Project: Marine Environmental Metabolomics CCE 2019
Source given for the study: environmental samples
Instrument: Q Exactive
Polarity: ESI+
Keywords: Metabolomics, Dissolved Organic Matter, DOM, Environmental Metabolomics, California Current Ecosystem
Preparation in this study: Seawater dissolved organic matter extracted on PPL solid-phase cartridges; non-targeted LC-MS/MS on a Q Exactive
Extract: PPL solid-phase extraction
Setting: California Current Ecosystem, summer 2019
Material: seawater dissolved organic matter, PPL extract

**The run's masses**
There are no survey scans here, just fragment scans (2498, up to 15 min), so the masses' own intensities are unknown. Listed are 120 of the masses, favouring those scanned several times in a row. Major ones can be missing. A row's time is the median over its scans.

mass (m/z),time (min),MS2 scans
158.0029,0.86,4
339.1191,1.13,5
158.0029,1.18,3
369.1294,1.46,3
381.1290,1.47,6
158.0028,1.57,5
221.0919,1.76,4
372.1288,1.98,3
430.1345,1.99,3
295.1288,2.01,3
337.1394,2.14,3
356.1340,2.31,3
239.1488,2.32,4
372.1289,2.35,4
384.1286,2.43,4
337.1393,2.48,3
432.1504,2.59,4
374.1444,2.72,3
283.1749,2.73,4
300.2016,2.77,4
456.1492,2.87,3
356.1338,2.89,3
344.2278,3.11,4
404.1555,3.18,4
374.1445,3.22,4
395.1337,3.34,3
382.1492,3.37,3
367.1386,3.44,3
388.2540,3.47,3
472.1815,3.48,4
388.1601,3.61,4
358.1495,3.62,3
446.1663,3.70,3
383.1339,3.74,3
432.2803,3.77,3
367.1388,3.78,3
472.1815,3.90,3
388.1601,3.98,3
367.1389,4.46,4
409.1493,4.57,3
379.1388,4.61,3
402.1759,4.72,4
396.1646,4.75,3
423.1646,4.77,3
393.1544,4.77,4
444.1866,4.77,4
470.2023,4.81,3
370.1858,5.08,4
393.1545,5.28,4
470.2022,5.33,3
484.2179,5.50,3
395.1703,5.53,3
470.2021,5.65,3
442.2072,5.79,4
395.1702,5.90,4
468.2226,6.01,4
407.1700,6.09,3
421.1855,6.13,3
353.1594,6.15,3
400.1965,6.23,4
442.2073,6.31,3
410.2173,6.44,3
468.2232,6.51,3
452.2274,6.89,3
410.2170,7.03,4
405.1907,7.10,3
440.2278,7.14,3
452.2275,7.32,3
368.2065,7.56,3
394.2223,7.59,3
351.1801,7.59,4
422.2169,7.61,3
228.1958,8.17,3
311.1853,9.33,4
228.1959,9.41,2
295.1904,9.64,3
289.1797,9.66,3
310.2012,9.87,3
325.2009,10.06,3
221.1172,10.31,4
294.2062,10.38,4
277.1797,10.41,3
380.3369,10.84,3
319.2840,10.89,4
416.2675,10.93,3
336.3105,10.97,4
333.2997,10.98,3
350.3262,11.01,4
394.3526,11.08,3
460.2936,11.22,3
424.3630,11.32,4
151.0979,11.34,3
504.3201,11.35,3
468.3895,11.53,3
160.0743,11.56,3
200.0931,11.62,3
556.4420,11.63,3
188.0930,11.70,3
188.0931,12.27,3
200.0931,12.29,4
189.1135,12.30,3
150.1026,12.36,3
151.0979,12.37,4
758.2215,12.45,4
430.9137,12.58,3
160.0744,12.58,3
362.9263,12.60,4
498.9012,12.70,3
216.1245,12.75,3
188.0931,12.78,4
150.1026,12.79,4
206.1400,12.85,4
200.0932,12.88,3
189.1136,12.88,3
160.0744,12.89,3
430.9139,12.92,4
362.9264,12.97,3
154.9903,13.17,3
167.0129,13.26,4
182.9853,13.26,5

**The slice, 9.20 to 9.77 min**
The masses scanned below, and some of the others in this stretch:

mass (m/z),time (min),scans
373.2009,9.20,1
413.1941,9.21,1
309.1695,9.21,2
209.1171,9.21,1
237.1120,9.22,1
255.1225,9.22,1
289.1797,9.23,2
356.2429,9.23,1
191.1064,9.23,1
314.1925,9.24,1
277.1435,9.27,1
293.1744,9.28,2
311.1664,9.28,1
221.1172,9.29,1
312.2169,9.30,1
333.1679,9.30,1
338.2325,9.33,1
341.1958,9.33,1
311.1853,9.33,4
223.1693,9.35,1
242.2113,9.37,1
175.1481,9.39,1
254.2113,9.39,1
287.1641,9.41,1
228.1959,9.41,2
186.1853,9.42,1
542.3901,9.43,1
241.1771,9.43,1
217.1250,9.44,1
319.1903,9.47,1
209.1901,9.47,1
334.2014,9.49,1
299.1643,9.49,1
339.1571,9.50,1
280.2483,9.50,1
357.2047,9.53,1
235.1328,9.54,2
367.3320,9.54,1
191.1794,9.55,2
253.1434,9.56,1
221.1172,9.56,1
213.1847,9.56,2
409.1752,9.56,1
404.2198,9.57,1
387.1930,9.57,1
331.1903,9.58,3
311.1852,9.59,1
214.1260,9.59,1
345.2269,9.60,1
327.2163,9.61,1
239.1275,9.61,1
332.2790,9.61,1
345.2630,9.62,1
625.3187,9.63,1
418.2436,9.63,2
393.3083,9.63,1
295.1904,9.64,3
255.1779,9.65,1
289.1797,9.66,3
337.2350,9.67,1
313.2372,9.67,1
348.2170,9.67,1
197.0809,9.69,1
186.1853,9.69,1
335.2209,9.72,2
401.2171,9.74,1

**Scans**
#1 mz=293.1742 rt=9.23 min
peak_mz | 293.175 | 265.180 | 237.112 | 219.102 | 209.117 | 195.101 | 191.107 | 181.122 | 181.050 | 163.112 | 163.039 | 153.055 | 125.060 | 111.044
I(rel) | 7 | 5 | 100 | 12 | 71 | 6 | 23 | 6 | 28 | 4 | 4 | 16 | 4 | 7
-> Ion C17H25O4+, likely [M+H]+ of C17H24O4; structure open. (p = 0.84).
Peak assignments: 111.044 = C6H7O2+; 153.055 = C8H9O3+; 181.050 = C9H9O4+; 181.122 = C11H17O2+; 191.107 = C12H15O2+; 195.101 = C11H15O3+ loss of C6H10O; 209.117 = C12H17O3+ loss of C5H8O; 219.102 = C13H15O3+ loss of C4H10O; 237.112 = C13H17O4+ loss of C4H8; 293.175 = C17H25O4+ (precursor)

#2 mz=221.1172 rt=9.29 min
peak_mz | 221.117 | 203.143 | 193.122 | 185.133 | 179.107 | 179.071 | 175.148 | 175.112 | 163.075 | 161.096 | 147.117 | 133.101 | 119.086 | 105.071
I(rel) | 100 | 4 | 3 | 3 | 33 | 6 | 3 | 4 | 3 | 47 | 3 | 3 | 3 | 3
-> Ion C13H17O3+, likely [M+H]+ of C13H16O3; structure open. (p = 0.75).
Peak assignments: 105.071 = C8H9+; 119.086 = C9H11+; 133.101 = C10H13+ loss of C3H4O3; 147.117 = C11H15+ loss of C2H2O3; 161.096 = C11H13O+ loss of C2H4O2; 163.075 = C10H11O2+ loss of C3H6O; 175.112 = C12H15O+ loss of CH2O2; 179.071 = C10H11O3+ loss of C3H6; 179.107 = C11H15O2+ loss of C2H2O; 193.122 = C12H17O2+ loss of CO; 221.117 = C13H17O3+ (precursor)

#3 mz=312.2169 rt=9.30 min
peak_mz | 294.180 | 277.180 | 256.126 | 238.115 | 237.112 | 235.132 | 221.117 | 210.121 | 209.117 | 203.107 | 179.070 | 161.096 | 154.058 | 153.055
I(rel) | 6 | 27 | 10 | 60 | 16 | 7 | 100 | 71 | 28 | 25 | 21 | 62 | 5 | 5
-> Ion formula probably C17H30NO4+. This ion alone may not settle the call. Much of the strong signal is not assigned to this ion.

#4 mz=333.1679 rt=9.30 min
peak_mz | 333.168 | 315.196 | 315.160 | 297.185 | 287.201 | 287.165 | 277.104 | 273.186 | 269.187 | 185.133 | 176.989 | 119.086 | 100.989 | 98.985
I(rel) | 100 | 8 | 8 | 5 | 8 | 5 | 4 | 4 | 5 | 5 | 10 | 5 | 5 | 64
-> Small ions: 119.086 C9H11+. Formula: undetermined. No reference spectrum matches.

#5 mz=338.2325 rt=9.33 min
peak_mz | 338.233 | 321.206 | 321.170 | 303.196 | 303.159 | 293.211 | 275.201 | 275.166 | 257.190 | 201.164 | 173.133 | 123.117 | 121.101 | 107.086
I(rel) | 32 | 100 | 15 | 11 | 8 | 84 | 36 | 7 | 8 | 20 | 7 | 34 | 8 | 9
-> Ion C19H32NO4+, likely [M+NH4]+ of C19H28O4; structure open.

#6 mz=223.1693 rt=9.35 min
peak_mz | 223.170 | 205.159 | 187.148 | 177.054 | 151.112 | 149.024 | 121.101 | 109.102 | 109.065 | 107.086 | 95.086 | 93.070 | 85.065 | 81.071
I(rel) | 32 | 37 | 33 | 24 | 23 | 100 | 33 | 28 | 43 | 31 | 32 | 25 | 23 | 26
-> Composition C14H23O2+; not identified further. (p = 0.96).
Peak assignments: 81.071 = C6H9+; 85.065 = C5H9O+; 93.070 = C7H9+; 95.086 = C7H11+; 107.086 = C8H11+; 109.065 = C7H9O+; 109.102 = C8H13+; 121.101 = C9H13+; 151.112 = C10H15O+ loss of C4H8O; 187.148 = C14H19+ loss of 2 H2O; 205.159 = C14H21O+ loss of H2O; 223.170 = C14H23O2+ (precursor)

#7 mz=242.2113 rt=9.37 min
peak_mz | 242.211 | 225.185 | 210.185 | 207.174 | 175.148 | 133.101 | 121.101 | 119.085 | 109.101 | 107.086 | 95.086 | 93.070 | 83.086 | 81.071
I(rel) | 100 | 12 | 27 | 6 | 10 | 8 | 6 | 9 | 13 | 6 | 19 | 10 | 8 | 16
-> [M+H]+ of C14H27NO2; a weak lead is methyl (Z)-13-aminotridec-8-enoate, COC(=O)CCCCCCC=CCCCCN or something close to it. (p = 0.54).
Peak assignments: 81.071 = C6H9+; 83.086 = C6H11+; 93.070 = C7H9+; 95.086 = C7H11+; 107.086 = C8H11+; 109.101 = C8H13+; 119.085 = C9H11+; 121.101 = C9H13+; 133.101 = C10H13+; 175.148 = C13H19+; 210.185 = C13H24NO+ loss of CH4O; 225.185 = C14H25O2+ loss of NH3; 242.211 = C14H28NO2+ (precursor)

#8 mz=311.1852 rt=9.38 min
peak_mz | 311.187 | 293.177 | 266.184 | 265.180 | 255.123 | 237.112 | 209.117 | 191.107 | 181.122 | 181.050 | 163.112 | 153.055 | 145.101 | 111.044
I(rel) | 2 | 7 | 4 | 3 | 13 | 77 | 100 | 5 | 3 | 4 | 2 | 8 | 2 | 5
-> Ion C17H27O5+, likely [M+H]+ of C17H26O5; structure open. (p = 0.82).
Peak assignments: 111.044 = C6H7O2+; 153.055 = C8H9O3+; 181.050 = C9H9O4+; 191.107 = C12H15O2+; 209.117 = C12H17O3+; 237.112 = C13H17O4+ loss of C4H10O; 255.123 = C13H19O5+ loss of C4H8; 311.187 = C17H27O5+ (precursor)

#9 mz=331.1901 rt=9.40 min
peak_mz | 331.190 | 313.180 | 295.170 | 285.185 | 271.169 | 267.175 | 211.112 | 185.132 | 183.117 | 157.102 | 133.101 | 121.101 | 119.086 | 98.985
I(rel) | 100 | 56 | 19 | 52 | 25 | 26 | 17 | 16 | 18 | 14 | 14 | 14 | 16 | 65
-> Composition C20H27O4+; not identified further. (p = 1.00).
Peak assignments: 119.086 = C9H11+; 121.101 = C9H13+; 133.101 = C10H13+; 157.102 = C12H13+; 183.117 = C14H15+; 211.112 = C15H15O+; 267.175 = C19H23O+ loss of CH2O2 + H2O; 271.169 = C18H23O2+ loss of C2H4O2; 285.185 = C19H25O2+ loss of CH2O2; 295.170 = C20H23O2+ loss of 2 H2O; 313.180 = C20H25O3+ loss of H2O; 331.190 = C20H27O4+ (precursor)

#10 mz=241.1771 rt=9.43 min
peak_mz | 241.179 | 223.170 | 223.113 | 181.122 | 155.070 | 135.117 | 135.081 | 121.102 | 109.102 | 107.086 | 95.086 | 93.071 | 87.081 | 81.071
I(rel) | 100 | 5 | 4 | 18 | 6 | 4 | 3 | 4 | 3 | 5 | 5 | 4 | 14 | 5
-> Composition C12H26NaO3+; not identified further. This ion alone may not settle the call.

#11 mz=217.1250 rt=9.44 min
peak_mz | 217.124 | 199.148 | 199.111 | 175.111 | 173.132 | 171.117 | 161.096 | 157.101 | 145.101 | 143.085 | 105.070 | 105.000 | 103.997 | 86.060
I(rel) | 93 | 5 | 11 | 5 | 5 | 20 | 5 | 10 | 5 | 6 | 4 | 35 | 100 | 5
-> Formula: undetermined. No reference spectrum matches.

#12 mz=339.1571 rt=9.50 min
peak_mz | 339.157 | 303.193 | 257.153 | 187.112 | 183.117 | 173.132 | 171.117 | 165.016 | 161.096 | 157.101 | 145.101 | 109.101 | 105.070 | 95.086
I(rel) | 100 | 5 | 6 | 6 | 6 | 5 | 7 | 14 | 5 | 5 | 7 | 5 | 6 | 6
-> Composition C19H24NaO4+; not identified further. This ion alone may not settle the call. (p = 0.91).
Peak assignments: 95.086 = C7H11+; 105.070 = C8H9+; 109.101 = C8H13+; 145.101 = C11H13+; 157.101 = C12H13+; 161.096 = C11H13O+; 165.016 = C6H6NaO4+; 171.117 = C13H15+; 173.132 = C13H17+; 183.117 = C14H15+; 187.112 = C13H15O+; 339.157 = C19H24NaO4+ (precursor)

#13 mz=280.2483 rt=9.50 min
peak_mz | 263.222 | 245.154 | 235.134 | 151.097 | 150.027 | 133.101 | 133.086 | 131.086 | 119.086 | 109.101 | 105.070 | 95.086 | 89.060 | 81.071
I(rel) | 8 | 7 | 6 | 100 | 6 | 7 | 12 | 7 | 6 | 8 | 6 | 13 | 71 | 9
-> [M+NH4]+ of C14H30O4; a weak lead is 2-[2-(2-octoxyethoxy)ethoxy]ethanol, CCCCCCCCOCCOCCOCCO or something close to it. (p = 0.52).
Possible structures for C14H30O4 [M+NH4]+ (probability): 2-[2-(2-octoxyethoxy)ethoxy]ethanol, CCCCCCCCOCCOCCOCCO (0.43); not listed (0.57)
Peak assignments: 81.071 = C6H9+; 95.086 = C7H11+; 105.070 = C8H9+; 109.101 = C8H13+; 119.086 = C9H11+; 133.101 = C10H13+; 151.097 = C6H15O4+; 263.222 = C14H31O4+ loss of NH3

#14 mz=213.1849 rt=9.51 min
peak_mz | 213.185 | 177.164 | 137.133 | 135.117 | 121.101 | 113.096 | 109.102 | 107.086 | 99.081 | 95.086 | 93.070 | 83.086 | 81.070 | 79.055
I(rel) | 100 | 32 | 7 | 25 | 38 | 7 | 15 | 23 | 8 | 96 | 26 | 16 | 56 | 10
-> Ion C13H25O2+, likely [M+H]+ of C13H24O2; structure open. (p = 0.89).
Peak assignments: 79.055 = C6H7+; 81.070 = C6H9+; 83.086 = C6H11+; 93.070 = C7H9+; 95.086 = C7H11+; 99.081 = C6H11O+; 107.086 = C8H11+; 109.102 = C8H13+; 113.096 = C7H13O+; 135.117 = C10H15+; 137.133 = C10H17+ loss of C3H8O2; 177.164 = C13H21+ loss of 2 H2O; 213.185 = C13H25O2+ (precursor)

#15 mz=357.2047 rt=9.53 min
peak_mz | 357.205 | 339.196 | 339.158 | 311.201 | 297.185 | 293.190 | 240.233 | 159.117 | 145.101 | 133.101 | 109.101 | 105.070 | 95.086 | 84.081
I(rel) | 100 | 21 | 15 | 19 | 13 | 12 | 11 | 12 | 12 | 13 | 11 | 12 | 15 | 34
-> Losses from the precursor: H2O to 339.196, CH2O2 to 311.201, C2H4O2 to 297.185, CH2O2 + H2O to 293.190. Small ions: 159.117 C12H15+, 133.101 C10H13+, 109.101 C8H13+, 105.070 C8H9+, 95.086 C7H11+, 84.081 C5H10N+. Possible markers: 84.081 (lysine or pipecolate immonium). Formula: undetermined. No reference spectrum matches.

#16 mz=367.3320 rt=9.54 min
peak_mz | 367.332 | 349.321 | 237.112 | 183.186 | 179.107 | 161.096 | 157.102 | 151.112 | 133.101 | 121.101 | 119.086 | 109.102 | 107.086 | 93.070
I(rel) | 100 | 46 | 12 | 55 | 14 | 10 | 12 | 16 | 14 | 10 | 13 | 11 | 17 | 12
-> Small ions: 161.096 C11H13O+, 157.102 C12H13+, 151.112 C10H15O+, 133.101 C10H13+, 121.101 C9H13+, 119.086 C9H11+, 109.102 C8H13+, 107.086 C8H11+, 93.070 C7H9+. Formula: undetermined. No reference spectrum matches.

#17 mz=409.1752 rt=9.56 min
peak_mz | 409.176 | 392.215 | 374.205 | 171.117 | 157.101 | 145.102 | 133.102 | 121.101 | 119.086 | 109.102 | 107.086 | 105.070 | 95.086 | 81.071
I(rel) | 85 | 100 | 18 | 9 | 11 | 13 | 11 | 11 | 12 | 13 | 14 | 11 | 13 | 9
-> Ion formula probably C21H31KNaO4+. This ion alone may not settle the call.

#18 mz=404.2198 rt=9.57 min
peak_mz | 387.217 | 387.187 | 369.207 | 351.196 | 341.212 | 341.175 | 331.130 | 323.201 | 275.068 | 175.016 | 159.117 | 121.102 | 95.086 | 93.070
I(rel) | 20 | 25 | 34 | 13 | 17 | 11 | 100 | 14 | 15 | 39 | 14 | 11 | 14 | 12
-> Ion formula probably C21H35KNO4+. This ion alone may not settle the call. (p = 0.69).
Peak assignments: 93.070 = C7H9+; 95.086 = C7H11+; 121.102 = C9H13+; 159.117 = C12H15+; 175.016 = C8H8KO2+; 275.068 = C13H16KO4+; 323.201 = C20H30KN+•; 341.212 = C20H32KNO+•; 351.196 = C21H30KNO+•; 369.207 = C21H32KNO2+•; 387.217 = C21H34KNO3+•

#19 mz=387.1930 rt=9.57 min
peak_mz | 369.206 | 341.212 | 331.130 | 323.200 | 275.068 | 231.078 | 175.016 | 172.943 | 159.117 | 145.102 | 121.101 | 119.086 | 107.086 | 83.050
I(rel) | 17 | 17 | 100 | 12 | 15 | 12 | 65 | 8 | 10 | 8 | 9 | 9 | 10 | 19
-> Ion formula probably C21H32KO4+. A better scan would help confirm this.

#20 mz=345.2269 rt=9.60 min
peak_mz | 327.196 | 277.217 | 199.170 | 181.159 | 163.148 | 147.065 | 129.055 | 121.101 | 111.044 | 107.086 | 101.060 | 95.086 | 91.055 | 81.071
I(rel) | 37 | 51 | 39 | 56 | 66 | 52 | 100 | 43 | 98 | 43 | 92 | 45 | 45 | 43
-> Ion C18H33O6+, likely [M+H]+ of C18H32O6; structure open. (p = 0.90).
Peak assignments: 81.071 = C6H9+; 91.055 = C7H7+; 95.086 = C7H11+; 101.060 = C5H9O2+; 107.086 = C8H11+; 111.044 = C6H7O2+; 121.101 = C9H13+; 129.055 = C6H9O3+; 147.065 = C6H11O4+; 163.148 = C12H19+; 181.159 = C12H21O+; 199.170 = C12H23O2+

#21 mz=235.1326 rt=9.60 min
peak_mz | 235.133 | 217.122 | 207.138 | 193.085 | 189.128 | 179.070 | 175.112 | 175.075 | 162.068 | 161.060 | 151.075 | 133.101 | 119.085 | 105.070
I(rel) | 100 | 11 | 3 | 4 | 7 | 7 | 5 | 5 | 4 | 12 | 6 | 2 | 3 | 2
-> Ion C14H19O3+, likely [M+H]+ of C14H18O3; structure open. (p = 0.71).
Peak assignments: 105.070 = C8H9+; 119.085 = C9H11+; 133.101 = C10H13+; 151.075 = C9H11O2+ loss of C5H8O; 161.060 = C10H9O2+ loss of C4H10O; 162.068 = C10H10O2+•; 175.075 = C11H11O2+ loss of C3H8O; 175.112 = C12H15O+ loss of C2H4O2; 179.070 = C10H11O3+ loss of C4H8; 189.128 = C13H17O+ loss of CH2O2; 207.138 = C13H19O2+ loss of CO; 217.122 = C14H17O2+ loss of H2O; 235.133 = C14H19O3+ (precursor)

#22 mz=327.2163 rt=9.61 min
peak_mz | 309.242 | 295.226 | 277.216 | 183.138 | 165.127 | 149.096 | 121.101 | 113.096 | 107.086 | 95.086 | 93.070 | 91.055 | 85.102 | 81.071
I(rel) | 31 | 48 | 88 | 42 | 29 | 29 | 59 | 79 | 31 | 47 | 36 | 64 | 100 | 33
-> Ion formula probably C18H31O5+. A better scan would help confirm this. (p = 0.82).
Peak assignments: 81.071 = C6H9+; 85.102 = C6H13+; 91.055 = C7H7+; 93.070 = C7H9+; 95.086 = C7H11+; 107.086 = C8H11+; 113.096 = C7H13O+; 121.101 = C9H13+; 149.096 = C10H13O+; 165.127 = C11H17O+; 183.138 = C11H19O2+

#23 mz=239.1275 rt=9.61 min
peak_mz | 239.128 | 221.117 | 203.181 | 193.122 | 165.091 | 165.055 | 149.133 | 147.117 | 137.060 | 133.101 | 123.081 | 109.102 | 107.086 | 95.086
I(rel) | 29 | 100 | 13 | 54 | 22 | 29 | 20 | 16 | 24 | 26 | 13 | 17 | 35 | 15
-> Ion C13H19O4+, likely [M+H]+ of C13H18O4; structure open. A better scan would help confirm this. (p = 0.77).
Peak assignments: 95.086 = C7H11+; 107.086 = C8H11+; 109.102 = C8H13+; 123.081 = C8H11O+; 133.101 = C10H13+; 137.060 = C8H9O2+; 147.117 = C11H15+ loss of C2H4O4; 149.133 = C11H17+ loss of C2H2O4; 165.055 = C9H9O3+ loss of C4H10O; 165.091 = C10H13O2+ loss of C3H6O2; 193.122 = C12H17O2+ loss of CH2O2; 221.117 = C13H17O3+ loss of H2O; 239.128 = C13H19O4+ (precursor)

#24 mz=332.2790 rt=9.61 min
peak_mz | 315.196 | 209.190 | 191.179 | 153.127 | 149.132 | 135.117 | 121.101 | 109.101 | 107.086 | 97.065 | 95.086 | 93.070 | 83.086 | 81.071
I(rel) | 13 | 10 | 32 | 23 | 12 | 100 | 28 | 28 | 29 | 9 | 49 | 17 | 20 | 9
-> Ion C18H38NO4+, likely [M+NH4]+ of C18H34O4; structure open. (p = 0.87).
Possible structures for C18H34O4 [M+NH4]+ (probability): CC(C)CC(C)(C#CC(C)(CC(C)C)OCCO)OCCO (0.29); not listed (0.71)
Peak assignments: 81.071 = C6H9+; 83.086 = C6H11+; 93.070 = C7H9+; 95.086 = C7H11+; 97.065 = C6H9O+; 107.086 = C8H11+; 109.101 = C8H13+; 121.101 = C9H13+; 135.117 = C10H15+; 149.132 = C11H17+; 153.127 = C10H17O+

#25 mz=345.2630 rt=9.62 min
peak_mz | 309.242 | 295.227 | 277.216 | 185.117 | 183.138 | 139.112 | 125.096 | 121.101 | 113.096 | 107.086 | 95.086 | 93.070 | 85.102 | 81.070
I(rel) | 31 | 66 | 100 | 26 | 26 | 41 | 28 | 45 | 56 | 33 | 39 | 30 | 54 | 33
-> Tentatively the lipid FA 18:1;O3 methyl ester (C19H36O5, [M+H]+). (p = 0.54).
Peak assignments: 81.070 = C6H9+; 85.102 = C6H13+; 93.070 = C7H9+; 95.086 = C7H11+; 107.086 = C8H11+; 113.096 = C7H13O+; 121.101 = C9H13+; 125.096 = C8H13O+; 139.112 = C9H15O+; 183.138 = C11H19O2+; 185.117 = C10H17O3+; 277.216 = C18H29O2+

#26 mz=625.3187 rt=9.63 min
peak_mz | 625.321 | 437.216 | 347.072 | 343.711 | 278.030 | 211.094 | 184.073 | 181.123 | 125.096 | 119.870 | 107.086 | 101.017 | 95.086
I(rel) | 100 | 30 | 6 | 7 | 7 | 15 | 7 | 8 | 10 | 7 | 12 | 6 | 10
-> Ion formula probably C30H50NaO12+.
Peak assignments: 95.086 = C7H11+; 107.086 = C8H11+; 125.096 = C8H13O+; 181.123 = C11H17O2+; 211.094 = C9H16NaO4+; 437.216 = C21H34NaO8+; 625.321 = C30H50NaO12+ (precursor)

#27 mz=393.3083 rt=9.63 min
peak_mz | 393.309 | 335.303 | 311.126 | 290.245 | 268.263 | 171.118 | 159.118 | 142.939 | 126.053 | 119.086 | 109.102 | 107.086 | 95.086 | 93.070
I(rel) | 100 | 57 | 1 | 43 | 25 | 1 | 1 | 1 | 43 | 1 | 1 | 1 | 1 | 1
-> Ion formula probably C21H42N2NaO3+. (p = 0.79). Likely class: Carboxylic acids and derivatives.
Peak assignments: 126.053 = C4H9NNaO2+; 268.263 = C17H34NO+; 290.245 = C17H33NNaO+; 393.309 = C21H42N2NaO3+ (precursor)

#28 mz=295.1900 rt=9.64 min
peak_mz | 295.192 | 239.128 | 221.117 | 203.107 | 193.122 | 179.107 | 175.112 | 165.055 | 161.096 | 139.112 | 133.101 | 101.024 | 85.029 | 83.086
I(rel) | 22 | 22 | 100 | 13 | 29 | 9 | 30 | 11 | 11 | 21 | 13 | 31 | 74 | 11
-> Ion C17H27O4+, likely [M+H]+ of C17H26O4; structure open. (p = 0.86).
Peak assignments: 83.086 = C6H11+; 85.029 = C4H5O2+; 101.024 = C4H5O3+; 133.101 = C10H13+; 139.112 = C9H15O+; 161.096 = C11H13O+; 165.055 = C9H9O3+; 175.112 = C12H15O+; 179.107 = C11H15O2+; 193.122 = C12H17O2+; 221.117 = C13H17O3+ loss of C4H10O; 239.128 = C13H19O4+ loss of C4H8; 295.192 = C17H27O4+ (precursor)

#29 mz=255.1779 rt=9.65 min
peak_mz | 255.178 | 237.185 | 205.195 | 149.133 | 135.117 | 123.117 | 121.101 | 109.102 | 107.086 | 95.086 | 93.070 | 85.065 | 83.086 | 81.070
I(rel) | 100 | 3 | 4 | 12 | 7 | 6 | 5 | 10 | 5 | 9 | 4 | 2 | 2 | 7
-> Tentative formulas, best first: C15H27OS+ 0.59. Assuming C15H27OS+: assigned product ions: 205.195 C15H25+, 149.133 C11H17+, 135.117 C10H15+, 123.117 C9H15+, 121.101 C9H13+, 109.102 C8H13+, 107.086 C8H11+, 95.086 C7H11+, 93.070 C7H9+, 85.065 C5H9O+, 83.086 C6H11+, 81.070 C6H9+. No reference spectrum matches.

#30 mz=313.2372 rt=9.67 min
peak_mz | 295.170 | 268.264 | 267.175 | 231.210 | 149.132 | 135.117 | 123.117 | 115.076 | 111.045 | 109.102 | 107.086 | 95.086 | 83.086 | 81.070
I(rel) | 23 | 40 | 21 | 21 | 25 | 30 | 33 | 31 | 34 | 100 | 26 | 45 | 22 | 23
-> Ion C18H33O4+, likely [M+H]+ of C18H32O4; structure open. (p = 0.75).
Peak assignments: 81.070 = C6H9+; 83.086 = C6H11+; 95.086 = C7H11+; 107.086 = C8H11+; 109.102 = C8H13+; 111.045 = C6H7O2+; 115.076 = C6H11O2+; 123.117 = C9H15+; 135.117 = C10H15+; 149.132 = C11H17+

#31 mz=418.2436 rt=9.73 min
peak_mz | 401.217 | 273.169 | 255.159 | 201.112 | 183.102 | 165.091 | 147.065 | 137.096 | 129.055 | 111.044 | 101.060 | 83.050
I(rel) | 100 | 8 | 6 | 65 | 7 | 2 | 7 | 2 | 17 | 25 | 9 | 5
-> Composition C20H36NO8+; not identified further. (p = 1.00). Likely class: Carboxylic acids and derivatives.
Peak assignments: 83.050 = C5H7O+; 101.060 = C5H9O2+; 111.044 = C6H7O2+; 129.055 = C6H9O3+; 147.065 = C6H11O4+; 183.102 = C10H15O3+; 201.112 = C10H17O4+; 255.159 = C14H23O4+

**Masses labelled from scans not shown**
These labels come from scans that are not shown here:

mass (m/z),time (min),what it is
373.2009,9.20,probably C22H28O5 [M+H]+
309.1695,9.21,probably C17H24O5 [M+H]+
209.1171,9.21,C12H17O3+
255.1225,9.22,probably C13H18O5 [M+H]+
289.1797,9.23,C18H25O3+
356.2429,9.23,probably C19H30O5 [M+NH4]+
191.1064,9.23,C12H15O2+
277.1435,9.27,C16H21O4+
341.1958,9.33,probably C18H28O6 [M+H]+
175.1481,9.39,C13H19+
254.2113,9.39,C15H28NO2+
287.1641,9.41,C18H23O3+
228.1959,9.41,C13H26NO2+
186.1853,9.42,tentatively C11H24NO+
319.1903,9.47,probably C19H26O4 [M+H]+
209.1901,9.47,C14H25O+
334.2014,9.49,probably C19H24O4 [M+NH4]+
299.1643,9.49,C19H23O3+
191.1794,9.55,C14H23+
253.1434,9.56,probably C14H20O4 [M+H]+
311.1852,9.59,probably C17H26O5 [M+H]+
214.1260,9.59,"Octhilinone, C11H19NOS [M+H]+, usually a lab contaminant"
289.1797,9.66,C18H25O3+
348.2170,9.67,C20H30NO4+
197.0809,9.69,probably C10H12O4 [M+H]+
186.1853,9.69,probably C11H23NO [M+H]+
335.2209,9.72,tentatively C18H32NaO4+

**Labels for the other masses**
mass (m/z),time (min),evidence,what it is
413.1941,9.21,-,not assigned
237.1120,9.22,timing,probably [M+H-H2O]+ of the molecule that gives 255.1225 (C13H18O5)
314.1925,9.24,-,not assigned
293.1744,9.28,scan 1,probably C17H24O4 [M+H]+
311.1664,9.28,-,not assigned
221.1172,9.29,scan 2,probably C13H16O3 [M+H]+
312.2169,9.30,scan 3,tentatively C17H30NO4+ (the spectrum may be mixed)
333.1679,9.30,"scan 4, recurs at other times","not assigned (perhaps background, or a peak's tail)"
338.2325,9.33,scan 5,probably C19H28O4 [M+NH4]+
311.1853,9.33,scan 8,probably C17H26O5 [M+H]+
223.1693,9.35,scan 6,C14H23O2+
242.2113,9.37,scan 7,"tentatively methyl (Z)-13-aminotridec-8-enoate or an isomer, C14H27NO2 [M+H]+"
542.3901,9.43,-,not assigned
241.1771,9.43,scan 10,probably C12H26NaO3+
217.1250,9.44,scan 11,not assigned
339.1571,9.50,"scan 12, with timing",probably [M+Na]+ of the molecule that gives 334.2014 (C19H24O4)
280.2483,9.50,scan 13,"tentatively 2-[2-(2-octoxyethoxy)ethoxy]ethanol or an isomer, C14H30O4 [M+NH4]+, usually a lab contaminant"
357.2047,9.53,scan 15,not assigned
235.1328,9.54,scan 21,probably C14H18O3 [M+H]+
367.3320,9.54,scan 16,not assigned
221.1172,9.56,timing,probably [M+H-H2O]+ of the molecule that gives 239.1275 (C13H18O4)
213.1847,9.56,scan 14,probably C13H24O2 [M+H]+
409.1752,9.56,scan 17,tentatively C21H31KNaO4+
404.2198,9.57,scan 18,tentatively C21H35KNO4+
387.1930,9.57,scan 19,tentatively C21H32KO4+
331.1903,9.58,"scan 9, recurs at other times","C20H27O4+ (perhaps background, or a peak's tail)"
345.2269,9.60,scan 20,probably C18H32O6 [M+H]+
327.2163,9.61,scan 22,tentatively C18H31O5+
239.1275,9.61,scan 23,probably C13H18O4 [M+H]+
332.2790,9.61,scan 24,probably C18H34O4 [M+NH4]+
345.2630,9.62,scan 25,"tentatively FA 18:1;O3 methyl ester, C19H36O5 [M+H]+"
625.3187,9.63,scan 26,tentatively C30H50NaO12+
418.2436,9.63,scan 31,C20H36NO8+
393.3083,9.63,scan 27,tentatively C21H42N2NaO3+
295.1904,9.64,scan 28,probably C17H26O4 [M+H]+
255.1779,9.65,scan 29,not assigned
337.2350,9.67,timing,probably [M+Na]+ of the molecule that gives 332.2790 (C18H34O4)
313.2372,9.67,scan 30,probably C18H32O4 [M+H]+
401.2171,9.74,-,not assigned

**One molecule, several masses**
- At 9.22 min, 2 masses probably come from one molecule, C13H18O5: 255.1225 [M+H]+ and 237.1120 [M+H-H2O]+.
- At 9.49 min, 2 masses probably come from one molecule, C19H24O4: 334.2014 [M+NH4]+ and 339.1571 [M+Na]+.
- At 9.61 min, 2 masses probably come from one molecule, C13H18O4: 239.1275 [M+H]+ and 221.1172 [M+H-H2O]+.
- At 9.61 min, 2 masses probably come from one molecule, C18H34O4: 332.2790 [M+NH4]+ and 337.2350 [M+Na]+.